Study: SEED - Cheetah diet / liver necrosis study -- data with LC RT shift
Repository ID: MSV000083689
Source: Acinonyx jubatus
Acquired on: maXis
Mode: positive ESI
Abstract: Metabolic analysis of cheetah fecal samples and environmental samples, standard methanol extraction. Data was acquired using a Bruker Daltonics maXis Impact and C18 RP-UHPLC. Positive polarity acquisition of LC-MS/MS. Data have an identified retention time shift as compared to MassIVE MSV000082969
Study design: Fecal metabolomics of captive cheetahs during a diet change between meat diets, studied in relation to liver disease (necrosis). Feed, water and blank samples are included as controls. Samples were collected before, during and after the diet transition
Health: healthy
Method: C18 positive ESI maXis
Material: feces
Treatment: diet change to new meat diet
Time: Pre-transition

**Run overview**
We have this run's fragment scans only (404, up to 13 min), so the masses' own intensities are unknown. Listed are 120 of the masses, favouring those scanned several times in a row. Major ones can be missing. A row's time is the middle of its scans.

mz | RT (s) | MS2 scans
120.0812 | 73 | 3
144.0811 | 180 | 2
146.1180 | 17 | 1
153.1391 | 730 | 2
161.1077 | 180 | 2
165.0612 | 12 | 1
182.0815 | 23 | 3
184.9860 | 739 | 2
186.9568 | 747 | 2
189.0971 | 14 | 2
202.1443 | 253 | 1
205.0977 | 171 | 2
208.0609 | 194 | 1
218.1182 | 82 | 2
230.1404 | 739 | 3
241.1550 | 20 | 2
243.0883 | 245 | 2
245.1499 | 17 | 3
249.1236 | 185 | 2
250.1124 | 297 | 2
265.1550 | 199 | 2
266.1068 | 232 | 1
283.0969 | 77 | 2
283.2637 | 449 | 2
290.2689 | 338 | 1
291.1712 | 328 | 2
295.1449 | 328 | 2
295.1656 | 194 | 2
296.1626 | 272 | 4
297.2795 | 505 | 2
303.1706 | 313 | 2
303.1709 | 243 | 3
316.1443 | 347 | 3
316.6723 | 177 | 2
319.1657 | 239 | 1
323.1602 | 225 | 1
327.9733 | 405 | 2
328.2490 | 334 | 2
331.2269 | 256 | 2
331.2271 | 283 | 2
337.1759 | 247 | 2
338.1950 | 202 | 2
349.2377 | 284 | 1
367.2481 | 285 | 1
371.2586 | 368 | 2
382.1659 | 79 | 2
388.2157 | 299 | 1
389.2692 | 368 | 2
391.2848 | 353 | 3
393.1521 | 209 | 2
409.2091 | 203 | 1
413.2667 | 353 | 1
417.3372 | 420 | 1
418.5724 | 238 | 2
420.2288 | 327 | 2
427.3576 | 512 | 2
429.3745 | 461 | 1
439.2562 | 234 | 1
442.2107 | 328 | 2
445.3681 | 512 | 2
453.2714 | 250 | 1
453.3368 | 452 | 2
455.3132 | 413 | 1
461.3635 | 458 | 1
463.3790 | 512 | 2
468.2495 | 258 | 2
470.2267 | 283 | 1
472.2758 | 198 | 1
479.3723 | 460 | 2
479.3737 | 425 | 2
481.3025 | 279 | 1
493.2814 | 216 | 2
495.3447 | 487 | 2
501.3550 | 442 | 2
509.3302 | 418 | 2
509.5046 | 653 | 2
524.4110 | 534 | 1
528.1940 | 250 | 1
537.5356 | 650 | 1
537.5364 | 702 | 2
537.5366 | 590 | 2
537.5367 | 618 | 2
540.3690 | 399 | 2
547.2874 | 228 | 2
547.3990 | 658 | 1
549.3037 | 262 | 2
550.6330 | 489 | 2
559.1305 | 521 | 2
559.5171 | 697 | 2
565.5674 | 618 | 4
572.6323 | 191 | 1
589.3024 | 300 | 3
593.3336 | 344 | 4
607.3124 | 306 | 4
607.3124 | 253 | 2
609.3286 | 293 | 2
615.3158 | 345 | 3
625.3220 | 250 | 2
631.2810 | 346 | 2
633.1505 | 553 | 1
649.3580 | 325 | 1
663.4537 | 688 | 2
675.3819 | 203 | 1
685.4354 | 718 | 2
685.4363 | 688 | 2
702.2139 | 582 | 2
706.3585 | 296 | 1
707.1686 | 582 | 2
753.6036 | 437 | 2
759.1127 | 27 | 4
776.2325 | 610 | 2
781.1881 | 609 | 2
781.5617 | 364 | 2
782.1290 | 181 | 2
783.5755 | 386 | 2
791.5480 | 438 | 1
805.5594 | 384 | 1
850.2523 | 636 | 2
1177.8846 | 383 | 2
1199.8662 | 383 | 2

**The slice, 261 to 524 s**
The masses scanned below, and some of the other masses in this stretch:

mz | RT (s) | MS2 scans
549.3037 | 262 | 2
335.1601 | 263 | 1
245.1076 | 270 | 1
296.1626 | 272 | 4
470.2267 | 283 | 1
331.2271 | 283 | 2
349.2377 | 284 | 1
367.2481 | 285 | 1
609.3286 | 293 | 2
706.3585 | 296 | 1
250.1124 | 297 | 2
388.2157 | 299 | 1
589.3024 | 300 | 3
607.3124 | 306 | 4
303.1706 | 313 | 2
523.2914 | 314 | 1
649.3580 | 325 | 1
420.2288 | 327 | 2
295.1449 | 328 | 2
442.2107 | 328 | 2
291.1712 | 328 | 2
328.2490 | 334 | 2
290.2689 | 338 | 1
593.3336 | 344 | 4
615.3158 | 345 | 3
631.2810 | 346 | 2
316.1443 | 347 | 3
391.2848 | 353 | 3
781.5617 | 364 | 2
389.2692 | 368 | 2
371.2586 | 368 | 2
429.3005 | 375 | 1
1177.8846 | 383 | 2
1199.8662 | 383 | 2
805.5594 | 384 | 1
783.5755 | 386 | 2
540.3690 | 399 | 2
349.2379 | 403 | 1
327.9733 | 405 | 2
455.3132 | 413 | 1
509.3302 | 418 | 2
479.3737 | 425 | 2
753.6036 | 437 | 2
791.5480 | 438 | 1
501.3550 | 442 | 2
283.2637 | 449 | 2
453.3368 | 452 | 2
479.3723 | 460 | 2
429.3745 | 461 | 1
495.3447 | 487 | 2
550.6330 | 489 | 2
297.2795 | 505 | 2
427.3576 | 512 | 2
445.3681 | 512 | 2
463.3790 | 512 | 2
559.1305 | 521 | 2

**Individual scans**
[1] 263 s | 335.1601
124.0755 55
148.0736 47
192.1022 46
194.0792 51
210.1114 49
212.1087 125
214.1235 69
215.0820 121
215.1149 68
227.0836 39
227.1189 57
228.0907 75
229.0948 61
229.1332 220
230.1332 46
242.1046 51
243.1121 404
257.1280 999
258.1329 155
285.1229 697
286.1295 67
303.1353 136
Ion C17H23N2O5+, likely [M+H]+ of C17H22N2O5; structure open.

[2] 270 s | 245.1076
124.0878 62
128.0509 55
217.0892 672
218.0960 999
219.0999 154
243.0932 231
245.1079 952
Ion C17H13N2+, likely [M+H]+ of C17H12N2; structure open.

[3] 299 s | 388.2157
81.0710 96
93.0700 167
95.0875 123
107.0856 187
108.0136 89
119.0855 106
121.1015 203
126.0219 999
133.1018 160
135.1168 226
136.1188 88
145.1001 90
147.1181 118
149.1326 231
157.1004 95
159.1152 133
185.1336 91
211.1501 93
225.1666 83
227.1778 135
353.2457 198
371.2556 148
Low-mass fragments fit 149.1326 C11H17+, 135.1168 C10H15+, 133.1018 C10H13+, 121.1015 C9H13+, 119.0855 C9H11+, 107.0856 C8H11+, 93.0700 C7H9+. No confident formula. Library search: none.

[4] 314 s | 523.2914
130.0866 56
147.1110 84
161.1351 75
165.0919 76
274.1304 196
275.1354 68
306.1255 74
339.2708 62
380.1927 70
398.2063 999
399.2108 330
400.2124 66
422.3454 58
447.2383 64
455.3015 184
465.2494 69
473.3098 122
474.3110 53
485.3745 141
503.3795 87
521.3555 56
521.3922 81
Low-mass fragments fit 165.0919 C10H13O2+, 130.0866 C6H12NO2+. No confident formula. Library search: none.

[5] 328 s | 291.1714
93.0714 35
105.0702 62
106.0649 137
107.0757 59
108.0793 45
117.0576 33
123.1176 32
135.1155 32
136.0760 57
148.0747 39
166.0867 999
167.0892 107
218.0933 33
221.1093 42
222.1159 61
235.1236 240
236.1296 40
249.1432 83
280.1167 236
Ion formula probably C16H23N2O3+.
Peaks: 166.0867 = C9H12NO2+ (loss of C7H11NO) | 136.0760 = C8H10NO+ (loss of C8H13NO2) | 106.0649 = C7H8N+ (loss of C9H15NO3) | 105.0702 = C8H9+ (loss of C8H14N2O3)

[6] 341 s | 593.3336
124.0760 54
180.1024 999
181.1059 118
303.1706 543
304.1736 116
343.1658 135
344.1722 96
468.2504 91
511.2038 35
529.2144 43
[M+H]+ of C33H44N4O6; best candidate, uncertain: Urobilinogen, CCC1=C(C)C(Cc2[nH]c(Cc3[nH]c(CC4NC(=O)C(C)=C4CC)c(C)c3CCC(=O)O)c(CCC(=O)O)c2C)NC1=O. Class: Tetrapyrroles and derivatives.
Peaks: 468.2504 = C26H34N3O5+ (loss of C7H11NO) | 343.1658 = C19H23N2O4+ | 303.1706 = C17H23N2O3+ | 180.1024 = C10H14NO2+ | 124.0760 = C7H10NO+
Possible structures for C33H44N4O6 [M+H]+ (probability): Urobilinogen, CCC1=C(C)C(Cc2[nH]c(Cc3[nH]c(CC4NC(=O)C(C)=C4CC)c(C)c3CCC(=O)O)c(CCC(=O)O)c2C)NC1=O 0.65 | CCC1=C(C)C(Cc2[nH]c(Cc3[nH]c(CC4NC(=O)C(CC)=C4C)c(C)c3CCC(=O)O)c(CCC(=O)O)c2C)NC1=O 0.06 | none of these 0.29

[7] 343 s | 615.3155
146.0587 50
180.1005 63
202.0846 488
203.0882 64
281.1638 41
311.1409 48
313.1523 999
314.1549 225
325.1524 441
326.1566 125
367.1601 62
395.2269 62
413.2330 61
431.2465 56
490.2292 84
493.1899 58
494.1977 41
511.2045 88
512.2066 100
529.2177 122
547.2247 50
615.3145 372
Elutes with scan 6, and the two masses fit one molecule, C33H44N4O6, as [M+H]+ there and [M+Na]+ here. [M+Na]+ of C33H44N4O6; best candidate, uncertain: Urobilinogen, CCC1=C(C)C(Cc2[nH]c(Cc3[nH]c(CC4NC(=O)C(C)=C4CC)c(C)c3CCC(=O)O)c(CCC(=O)O)c2C)NC1=O. Class: Tetrapyrroles and derivatives.
Peaks: 615.3145 = C33H44N4NaO6+ (precursor) | 512.2066 = C29H31NNaO6+ (loss of C4H13N3) | 395.2269 = C17H32N4NaO5+ | 367.1601 = C14H24N4NaO6+ | 281.1638 = C16H22N2NaO+ | 202.0846 = C10H13NNaO2+ | 180.1005 = C8H15NNaO2+ | 146.0587 = C7H9NNaO+
Possible structures for C33H44N4O6 [M+Na]+ (probability): Urobilinogen, CCC1=C(C)C(Cc2[nH]c(Cc3[nH]c(CC4NC(=O)C(C)=C4CC)c(C)c3CCC(=O)O)c(CCC(=O)O)c2C)NC1=O 0.64 | CCC1=C(C)C(Cc2[nH]c(Cc3[nH]c(CC4NC(=O)C(CC)=C4C)c(C)c3CCC(=O)O)c(CCC(=O)O)c2C)NC1=O 0.09 | none of these 0.27

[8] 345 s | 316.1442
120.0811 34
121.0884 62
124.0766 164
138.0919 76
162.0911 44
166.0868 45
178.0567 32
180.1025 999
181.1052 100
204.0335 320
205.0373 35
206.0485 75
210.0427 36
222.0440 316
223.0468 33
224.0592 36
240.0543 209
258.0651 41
Likely calcium adduct ion: CaC13H26NO5+.

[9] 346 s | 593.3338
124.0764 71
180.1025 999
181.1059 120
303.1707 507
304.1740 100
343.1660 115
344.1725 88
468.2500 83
[M+H]+ of C33H44N4O6; best candidate, uncertain: Urobilinogen, CCC1=C(C)C(Cc2[nH]c(Cc3[nH]c(CC4NC(=O)C(C)=C4CC)c(C)c3CCC(=O)O)c(CCC(=O)O)c2C)NC1=O. Class: Tetrapyrroles and derivatives.
Peaks: 468.2500 = C26H34N3O5+ (loss of C7H11NO) | 343.1660 = C19H23N2O4+ | 303.1707 = C17H23N2O3+ | 180.1025 = C10H14NO2+ | 124.0764 = C7H10NO+
Possible structures for C33H44N4O6 [M+H]+ (probability): Urobilinogen, CCC1=C(C)C(Cc2[nH]c(Cc3[nH]c(CC4NC(=O)C(C)=C4CC)c(C)c3CCC(=O)O)c(CCC(=O)O)c2C)NC1=O 0.69 | CCC1=C(C)C(Cc2[nH]c(Cc3[nH]c(CC4NC(=O)C(CC)=C4C)c(C)c3CCC(=O)O)c(CCC(=O)O)c2C)NC1=O 0.06 | none of these 0.25

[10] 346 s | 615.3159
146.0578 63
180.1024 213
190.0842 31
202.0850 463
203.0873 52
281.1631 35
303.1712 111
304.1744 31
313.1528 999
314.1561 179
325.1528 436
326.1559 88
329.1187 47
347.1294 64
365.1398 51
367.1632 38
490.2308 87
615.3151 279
Appears at about the same time as scan 6, and together they fit one molecule, C33H44N4O6, as [M+H]+ there and [M+Na]+ here. [M+Na]+ of C33H44N4O6; best candidate, uncertain: Urobilinogen, CCC1=C(C)C(Cc2[nH]c(Cc3[nH]c(CC4NC(=O)C(C)=C4CC)c(C)c3CCC(=O)O)c(CCC(=O)O)c2C)NC1=O. Class: Tetrapyrroles and derivatives.
Peaks: 615.3151 = C33H44N4NaO6+ (precursor) | 365.1398 = C22H21O5+ | 347.1294 = C22H19O4+ | 329.1187 = C22H17O3+ | 325.1528 = C17H22N2NaO3+ | 313.1528 = C16H22N2NaO3+ | 303.1712 = C17H23N2O3+ | 202.0850 = C10H13NNaO2+ | 180.1024 = C10H14NO2+ | 146.0578 = C7H9NNaO+
Possible structures for C33H44N4O6 [M+Na]+ (probability): Urobilinogen, CCC1=C(C)C(Cc2[nH]c(Cc3[nH]c(CC4NC(=O)C(C)=C4CC)c(C)c3CCC(=O)O)c(CCC(=O)O)c2C)NC1=O 0.55 | CCC1=C(C)C(Cc2[nH]c(Cc3[nH]c(CC4NC(=O)C(CC)=C4C)c(C)c3CCC(=O)O)c(CCC(=O)O)c2C)NC1=O 0.16 | none of these 0.29

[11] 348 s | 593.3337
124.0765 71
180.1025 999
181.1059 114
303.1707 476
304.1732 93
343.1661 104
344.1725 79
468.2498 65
[M+H]+ of C33H44N4O6; best candidate, uncertain: Urobilinogen, CCC1=C(C)C(Cc2[nH]c(Cc3[nH]c(CC4NC(=O)C(C)=C4CC)c(C)c3CCC(=O)O)c(CCC(=O)O)c2C)NC1=O. Class: Tetrapyrroles and derivatives.
Peaks: 468.2498 = C26H34N3O5+ (loss of C7H11NO) | 343.1661 = C19H23N2O4+ | 303.1707 = C17H23N2O3+ | 180.1025 = C10H14NO2+ | 124.0765 = C7H10NO+
Possible structures for C33H44N4O6 [M+H]+ (probability): Urobilinogen, CCC1=C(C)C(Cc2[nH]c(Cc3[nH]c(CC4NC(=O)C(C)=C4CC)c(C)c3CCC(=O)O)c(CCC(=O)O)c2C)NC1=O 0.69 | CCC1=C(C)C(Cc2[nH]c(Cc3[nH]c(CC4NC(=O)C(CC)=C4C)c(C)c3CCC(=O)O)c(CCC(=O)O)c2C)NC1=O 0.06 | none of these 0.25

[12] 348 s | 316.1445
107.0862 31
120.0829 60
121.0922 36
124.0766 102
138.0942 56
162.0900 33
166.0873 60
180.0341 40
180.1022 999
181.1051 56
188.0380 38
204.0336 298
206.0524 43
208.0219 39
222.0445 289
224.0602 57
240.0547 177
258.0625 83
Likely calcium adduct ion: CaC13H26NO5+.

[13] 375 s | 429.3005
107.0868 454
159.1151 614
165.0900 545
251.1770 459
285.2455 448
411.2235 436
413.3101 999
Composition C27H41O4+; not identified further. This scan alone may not settle the call.

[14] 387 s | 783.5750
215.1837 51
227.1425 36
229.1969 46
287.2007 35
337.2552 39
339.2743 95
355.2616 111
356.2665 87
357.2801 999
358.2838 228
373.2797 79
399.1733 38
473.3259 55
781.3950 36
Tentatively CC(CCC(=O)O)C1CCC2C3C(O)CC4CC(OC(=O)CCC(C)C5CCC6C7C(O)CC8CC(O)CCC8(C)C7CC(O)C56C)CCC4(C)C3CCC12C or a related isomer (C48H78O8, [M+H]+). Class: Steroids and steroid derivatives. This scan alone may not settle the call.
Peaks: 473.3259 = C29H45O5+ | 357.2801 = C24H37O2+
Possible structures for C48H78O8 [M+H]+ (probability): CC(CCC(=O)O)C1CCC2C3C(O)CC4CC(OC(=O)CCC(C)C5CCC6C7C(O)CC8CC(O)CCC8(C)C7CC(O)C56C)CCC4(C)C3CCC12C 0.28 | CC(CCC(=O)OC1CCC2(C)C(C1)CC(O)C1C2CC(O)C2(C)C(C(C)CCC(=O)O)CCC12)C1CCC2C3CCC4CC(O)CCC4(C)C3CC(O)C12C 0.15 | CC(CCC(=O)OC(=O)CCC(C)C1CCC2C3C(O)CC4CC(O)CCC4(C)C3CC(O)C12C)C1CCC2C3C(O)CC4CC(O)CCC4(C)C3CCC12C 0.11 | CC(CCC(=O)OC1CCC2(C)C(C1)CC(O)C1C2CC(O)C2(C)C(C(C)CCC(=O)O)CCC12)C1CCC2C3C(O)CC4CC(O)CCC4(C)C3CCC12C 0.10 | none of these 0.36

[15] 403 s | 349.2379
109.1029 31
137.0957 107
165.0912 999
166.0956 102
[M+H]+ of C21H32O4; best candidate, uncertain: 7'-Carboxy-alpha-chromanol, Cc1c(C)c2c(c(C)c1O)CCC(C)(CCCC(C)CCC(=O)O)O2.
Peaks: 165.0912 = C10H13O2+ (loss of C11H20O2) | 137.0957 = C9H13O+
Possible structures for C21H32O4 [M+H]+ (probability): 7'-Carboxy-alpha-chromanol, Cc1c(C)c2c(c(C)c1O)CCC(C)(CCCC(C)CCC(=O)O)O2 0.67 | none of these 0.33

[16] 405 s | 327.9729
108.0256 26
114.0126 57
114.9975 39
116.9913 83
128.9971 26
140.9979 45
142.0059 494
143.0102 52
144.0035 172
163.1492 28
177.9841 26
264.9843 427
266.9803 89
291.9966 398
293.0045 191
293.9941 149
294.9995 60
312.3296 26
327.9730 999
Ion C9H6Cl2F6NO+, likely [M+H]+ of C9H5Cl2F6NO; structure open.
Peaks: 327.9730 = C9H6Cl2F6NO+ (precursor) | 293.0045 = C9H6ClF6NO+• | 291.9966 = C9H5ClF6NO+ (loss of HCl) | 144.0035 = C3H5ClF2NO+ (loss of C6HClF4) | 142.0059 = C6H5ClNO+ (loss of C3HClF6) | 114.0126 = C2H6ClFNO+
Possible structures for C9H5Cl2F6NO [M+H]+ (probability): 2,5-dichloro-4-(1,1,2,3,3,3-hexafluoropropoxy)aniline, Nc1cc(Cl)c(OC(F)(F)C(F)C(F)(F)F)cc1Cl 0.48 | Nc1c(Cl)cc(OC(F)(F)C(F)C(F)(F)F)cc1Cl (in silico) 0.03 | none of these 0.49

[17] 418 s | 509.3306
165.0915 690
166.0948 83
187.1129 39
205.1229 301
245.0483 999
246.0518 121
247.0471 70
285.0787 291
Ion C29H49O5S+, likely [M+H]+ of C29H48O5S; structure open.
Peaks: 245.0483 = C10H13O5S+ | 205.1229 = C13H17O2+ | 165.0915 = C10H13O2+
Possible structures for C29H48O5S [M+H]+ (probability): Cc1c(C)c2c(c(C)c1OS(=O)(=O)O)CCC(C)(C=CCC(C)CCCC(C)CCCC(C)C)O2 (in silico) 0.10 | none of these 0.90

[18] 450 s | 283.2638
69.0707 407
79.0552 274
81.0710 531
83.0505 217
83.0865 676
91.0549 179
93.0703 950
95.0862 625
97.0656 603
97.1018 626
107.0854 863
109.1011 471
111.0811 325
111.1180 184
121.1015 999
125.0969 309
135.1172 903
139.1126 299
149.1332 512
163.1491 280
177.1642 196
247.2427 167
Ion C18H35O2+, likely [M+H]+ of C18H34O2; structure open. Class: Fatty Acyls.
Peaks: 247.2427 = C18H31+ (loss of 2 H2O) | 149.1332 = C11H17+ | 139.1126 = C9H15O+ (loss of C9H20O) | 135.1172 = C10H15+ | 125.0969 = C8H13O+ (loss of C10H22O) | 121.1015 = C9H13+ | 111.1180 = C8H15+ (loss of C10H20O2) | 111.0811 = C7H11O+ (loss of C11H24O) | 109.1011 = C8H13+ (loss of C10H22O2) | 107.0854 = C8H11+ | 97.1018 = C7H13+ (loss of C11H22O2) | 97.0656 = C6H9O+ (loss of C12H26O) | 95.0862 = C7H11+ (loss of C11H24O2) | 93.0703 = C7H9+ | 91.0549 = C7H7+ | 83.0865 = C6H11+ | 81.0710 = C6H9+ | 79.0552 = C6H7+ | 69.0707 = C5H9+

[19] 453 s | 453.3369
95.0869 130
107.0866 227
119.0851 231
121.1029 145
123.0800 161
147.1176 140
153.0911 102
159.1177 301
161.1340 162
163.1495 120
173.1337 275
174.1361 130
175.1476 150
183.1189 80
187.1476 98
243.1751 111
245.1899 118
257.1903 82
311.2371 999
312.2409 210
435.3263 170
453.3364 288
Ion C30H45O3+, likely [M+H]+ of C30H44O3; structure open. Class: Prenol lipids.
Peaks: 453.3364 = C30H45O3+ (precursor) | 435.3263 = C30H43O2+ (loss of H2O) | 311.2371 = C22H31O+ (loss of C8H14O2) | 257.1903 = C18H25O+ (loss of C12H20O2) | 245.1899 = C17H25O+ | 243.1751 = C17H23O+ | 173.1337 = C13H17+ | 163.1495 = C12H19+ | 159.1177 = C12H15+ | 153.0911 = C9H13O2+ | 147.1176 = C11H15+ | 123.0800 = C8H11O+ | 119.0851 = C9H11+ | 107.0866 = C8H11+
Possible structures (probability): CC(=CCCC(CO)C1CCC2(C)C3=C(CCC12C)C1(C)CCC(=O)C(C)(C)C1CC3)C(=O)O as [M+H-H2O]+ 0.09 | CC(=CC=CC(C)C1CCC2(C)C3CCC4C(C)(C)C(=O)CCC45CC35CCC12C)C(=O)O as [M+H]+ 0.07 | Ganodermalactone X, CC1=CCC(C(C)C2CCC3(C)C4=C(CCC23C)C2(C)CCC(=O)C(C)(C)C2CC4)OC1=O as [M+H]+ 0.07 | none of these 0.77

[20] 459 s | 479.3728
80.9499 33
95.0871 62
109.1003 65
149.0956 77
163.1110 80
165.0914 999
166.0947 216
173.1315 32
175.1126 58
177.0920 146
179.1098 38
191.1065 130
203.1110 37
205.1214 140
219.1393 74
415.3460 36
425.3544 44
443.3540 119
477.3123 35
Ion formula probably C29H51O5+. This ion alone may not settle the call.
Peaks: 443.3540 = C29H47O3+ (loss of 2 H2O) | 219.1393 = C14H19O2+ | 191.1065 = C12H15O2+ | 177.0920 = C11H13O2+ | 175.1126 = C12H15O+ | 165.0914 = C10H13O2+ | 149.0956 = C10H13O+

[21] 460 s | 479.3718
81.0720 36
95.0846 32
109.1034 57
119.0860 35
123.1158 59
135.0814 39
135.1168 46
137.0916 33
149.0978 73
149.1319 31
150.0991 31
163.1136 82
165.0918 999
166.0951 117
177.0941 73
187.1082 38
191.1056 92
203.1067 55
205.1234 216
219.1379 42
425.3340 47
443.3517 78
Ion C29H51O5+, likely [M+H]+ of C29H50O5; structure open. This scan alone may not settle the call.
Peaks: 443.3517 = C29H47O3+ (loss of 2 H2O) | 219.1379 = C14H19O2+ | 205.1234 = C13H17O2+ | 203.1067 = C13H15O2+ | 165.0918 = C10H13O2+ | 135.1168 = C10H15+
Possible structures for C29H50O5 [M+H]+ (probability): Cc1c(C)c2c(c(C)c1O)CCC(C)(CCCC(C)CCCC(C)(O)CCC(O)C(C)(C)O)O2 0.21 | Cc1c(C)c2c(c(C)c1O)CCC(C)(CCCC(CO)CCCC(CO)CCCC(C)CO)O2 0.07 | CCC(O)C(O)CCC(C)(O)CCCC(C)CCCC1(C)CCc2c(C)c(O)c(C)c(C)c2O1 0.06 | none of these 0.66

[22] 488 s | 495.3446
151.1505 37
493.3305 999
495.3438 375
Ion formula probably C30H48NaO4+. This scan alone may not settle the call.

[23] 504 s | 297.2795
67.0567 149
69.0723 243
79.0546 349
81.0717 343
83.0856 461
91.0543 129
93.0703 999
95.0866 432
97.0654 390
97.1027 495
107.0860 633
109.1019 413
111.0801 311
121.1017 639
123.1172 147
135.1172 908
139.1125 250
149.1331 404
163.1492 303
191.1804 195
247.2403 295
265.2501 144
Ion C19H37O2+, likely [M+H]+ of C19H36O2; structure open. Class: Fatty Acyls.
Peaks: 163.1492 = C12H19+ | 149.1331 = C11H17+ | 139.1125 = C9H15O+ (loss of C10H22O) | 135.1172 = C10H15+ | 123.1172 = C9H15+ (loss of C10H22O2) | 121.1017 = C9H13+ | 111.0801 = C7H11O+ (loss of C12H26O) | 109.1019 = C8H13+ (loss of C11H24O2) | 107.0860 = C8H11+ | 97.0654 = C6H9O+ | 95.0866 = C7H11+ | 93.0703 = C7H9+ | 91.0543 = C7H7+ | 83.0856 = C6H11+ | 79.0546 = C6H7+

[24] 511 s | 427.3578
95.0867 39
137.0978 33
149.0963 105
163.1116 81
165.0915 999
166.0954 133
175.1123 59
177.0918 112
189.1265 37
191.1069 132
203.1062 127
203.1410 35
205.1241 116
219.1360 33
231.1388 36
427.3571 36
Ion C29H47O2+, likely [M+H]+ of C29H46O2; structure open. Class: Prenol lipids. This scan alone may not settle the call.
Peaks: 427.3571 = C29H47O2+ (precursor) | 191.1069 = C12H15O2+ | 177.0918 = C11H13O2+ | 175.1123 = C12H15O+ | 165.0915 = C10H13O2+ | 163.1116 = C11H15O+ | 149.0963 = C10H13O+

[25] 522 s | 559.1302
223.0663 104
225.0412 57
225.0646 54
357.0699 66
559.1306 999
Reads as siloxane background ion. This scan alone may not settle the call.

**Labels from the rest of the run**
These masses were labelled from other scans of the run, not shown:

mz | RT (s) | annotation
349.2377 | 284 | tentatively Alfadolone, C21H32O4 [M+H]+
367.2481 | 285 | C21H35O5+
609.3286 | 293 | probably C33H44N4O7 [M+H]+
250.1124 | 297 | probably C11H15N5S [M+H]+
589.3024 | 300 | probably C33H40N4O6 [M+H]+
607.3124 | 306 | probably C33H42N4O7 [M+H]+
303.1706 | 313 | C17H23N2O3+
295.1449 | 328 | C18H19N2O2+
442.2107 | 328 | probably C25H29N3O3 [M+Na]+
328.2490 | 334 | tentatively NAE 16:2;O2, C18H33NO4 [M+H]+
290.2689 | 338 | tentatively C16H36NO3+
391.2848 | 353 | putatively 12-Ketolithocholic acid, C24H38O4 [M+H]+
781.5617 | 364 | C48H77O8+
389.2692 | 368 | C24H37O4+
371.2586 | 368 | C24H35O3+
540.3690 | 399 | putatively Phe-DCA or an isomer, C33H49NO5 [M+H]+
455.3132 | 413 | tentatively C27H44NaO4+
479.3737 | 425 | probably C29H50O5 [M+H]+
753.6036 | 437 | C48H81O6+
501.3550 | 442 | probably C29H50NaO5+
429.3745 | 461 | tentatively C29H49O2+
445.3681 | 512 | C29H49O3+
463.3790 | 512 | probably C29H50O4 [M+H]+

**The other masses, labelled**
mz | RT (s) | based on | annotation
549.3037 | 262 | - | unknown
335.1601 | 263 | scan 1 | probably C17H22N2O5 [M+H]+
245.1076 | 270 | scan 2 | probably C17H12N2 [M+H]+
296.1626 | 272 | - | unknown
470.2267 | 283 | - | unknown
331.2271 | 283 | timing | probably [M+H-H2O]+ of the molecule that gives 349.2377 (tentatively Alfadolone)
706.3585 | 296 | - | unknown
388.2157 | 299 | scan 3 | unknown
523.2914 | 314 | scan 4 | unknown
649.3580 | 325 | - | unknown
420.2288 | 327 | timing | probably [M+H]+ of the molecule that gives 442.2107 (C25H29N3O3)
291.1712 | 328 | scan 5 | tentatively C16H23N2O3+
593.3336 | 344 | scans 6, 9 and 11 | tentatively Urobilinogen, C33H44N4O6 [M+H]+
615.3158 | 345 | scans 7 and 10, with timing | probably [M+Na]+ of the molecule that gives 593.3336 (tentatively Urobilinogen)
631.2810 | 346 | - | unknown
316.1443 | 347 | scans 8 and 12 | probably a calcium adduct ion
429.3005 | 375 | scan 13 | probably C27H41O4+
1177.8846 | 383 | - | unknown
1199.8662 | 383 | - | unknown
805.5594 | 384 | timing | probably [M+Na]+ of the molecule that gives 783.5755 (C48H78O8)
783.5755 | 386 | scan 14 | tentatively CC(CCC(=O)O)C1CCC2C3C(O)CC4CC(OC(=O)CCC(C)C5CCC6C7C(O)CC8CC(O)CCC8(C)C7CC(O)C56C)CCC4(C)C3CCC12C or an isomer, C48H78O8 [M+H]+
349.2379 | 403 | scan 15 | tentatively 7'-Carboxy-alpha-chromanol, C21H32O4 [M+H]+
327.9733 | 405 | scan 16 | probably C9H5Cl2F6NO [M+H]+
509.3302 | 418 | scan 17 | probably C29H48O5S [M+H]+
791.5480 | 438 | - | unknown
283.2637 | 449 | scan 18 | probably C18H34O2 [M+H]+
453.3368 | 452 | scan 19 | probably C30H44O3 [M+H]+
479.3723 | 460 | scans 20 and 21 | probably C29H50O5 [M+H]+
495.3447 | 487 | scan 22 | tentatively C30H48NaO4+
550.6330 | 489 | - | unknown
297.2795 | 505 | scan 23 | probably C19H36O2 [M+H]+
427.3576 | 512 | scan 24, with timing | probably [M+H-2H2O]+ of the molecule that gives 463.3790 (C29H50O4)
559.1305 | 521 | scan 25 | probably a siloxane background ion

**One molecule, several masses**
- At 284 s, 2 masses probably come from one molecule, tentatively Alfadolone (C21H32O4): 349.2377 [M+H]+ and 331.2271 [M+H-H2O]+.
- At 328 s, 2 masses probably come from one molecule, C25H29N3O3: 442.2107 [M+Na]+ and 420.2288 [M+H]+.
- At 344 s, 2 masses probably come from one molecule, tentatively Urobilinogen (C33H44N4O6): 593.3336 [M+H]+ and 615.3158 [M+Na]+.
- At 386 s, 2 masses probably come from one molecule, tentatively CC(CCC(=O)O)C1CCC2C3C(O)CC4CC(OC(=O)CCC(C)C5CCC6C7C(O)CC8CC(O)CCC8(C)C7CC(O)C56C)CCC4(C)C3CCC12C or an isomer (C48H78O8): 783.5755 [M+H]+ and 805.5594 [M+Na]+.
- At 512 s, 2 masses probably come from one molecule, C29H50O4: 463.3790 [M+H]+ and 427.3576 [M+H-2H2O]+.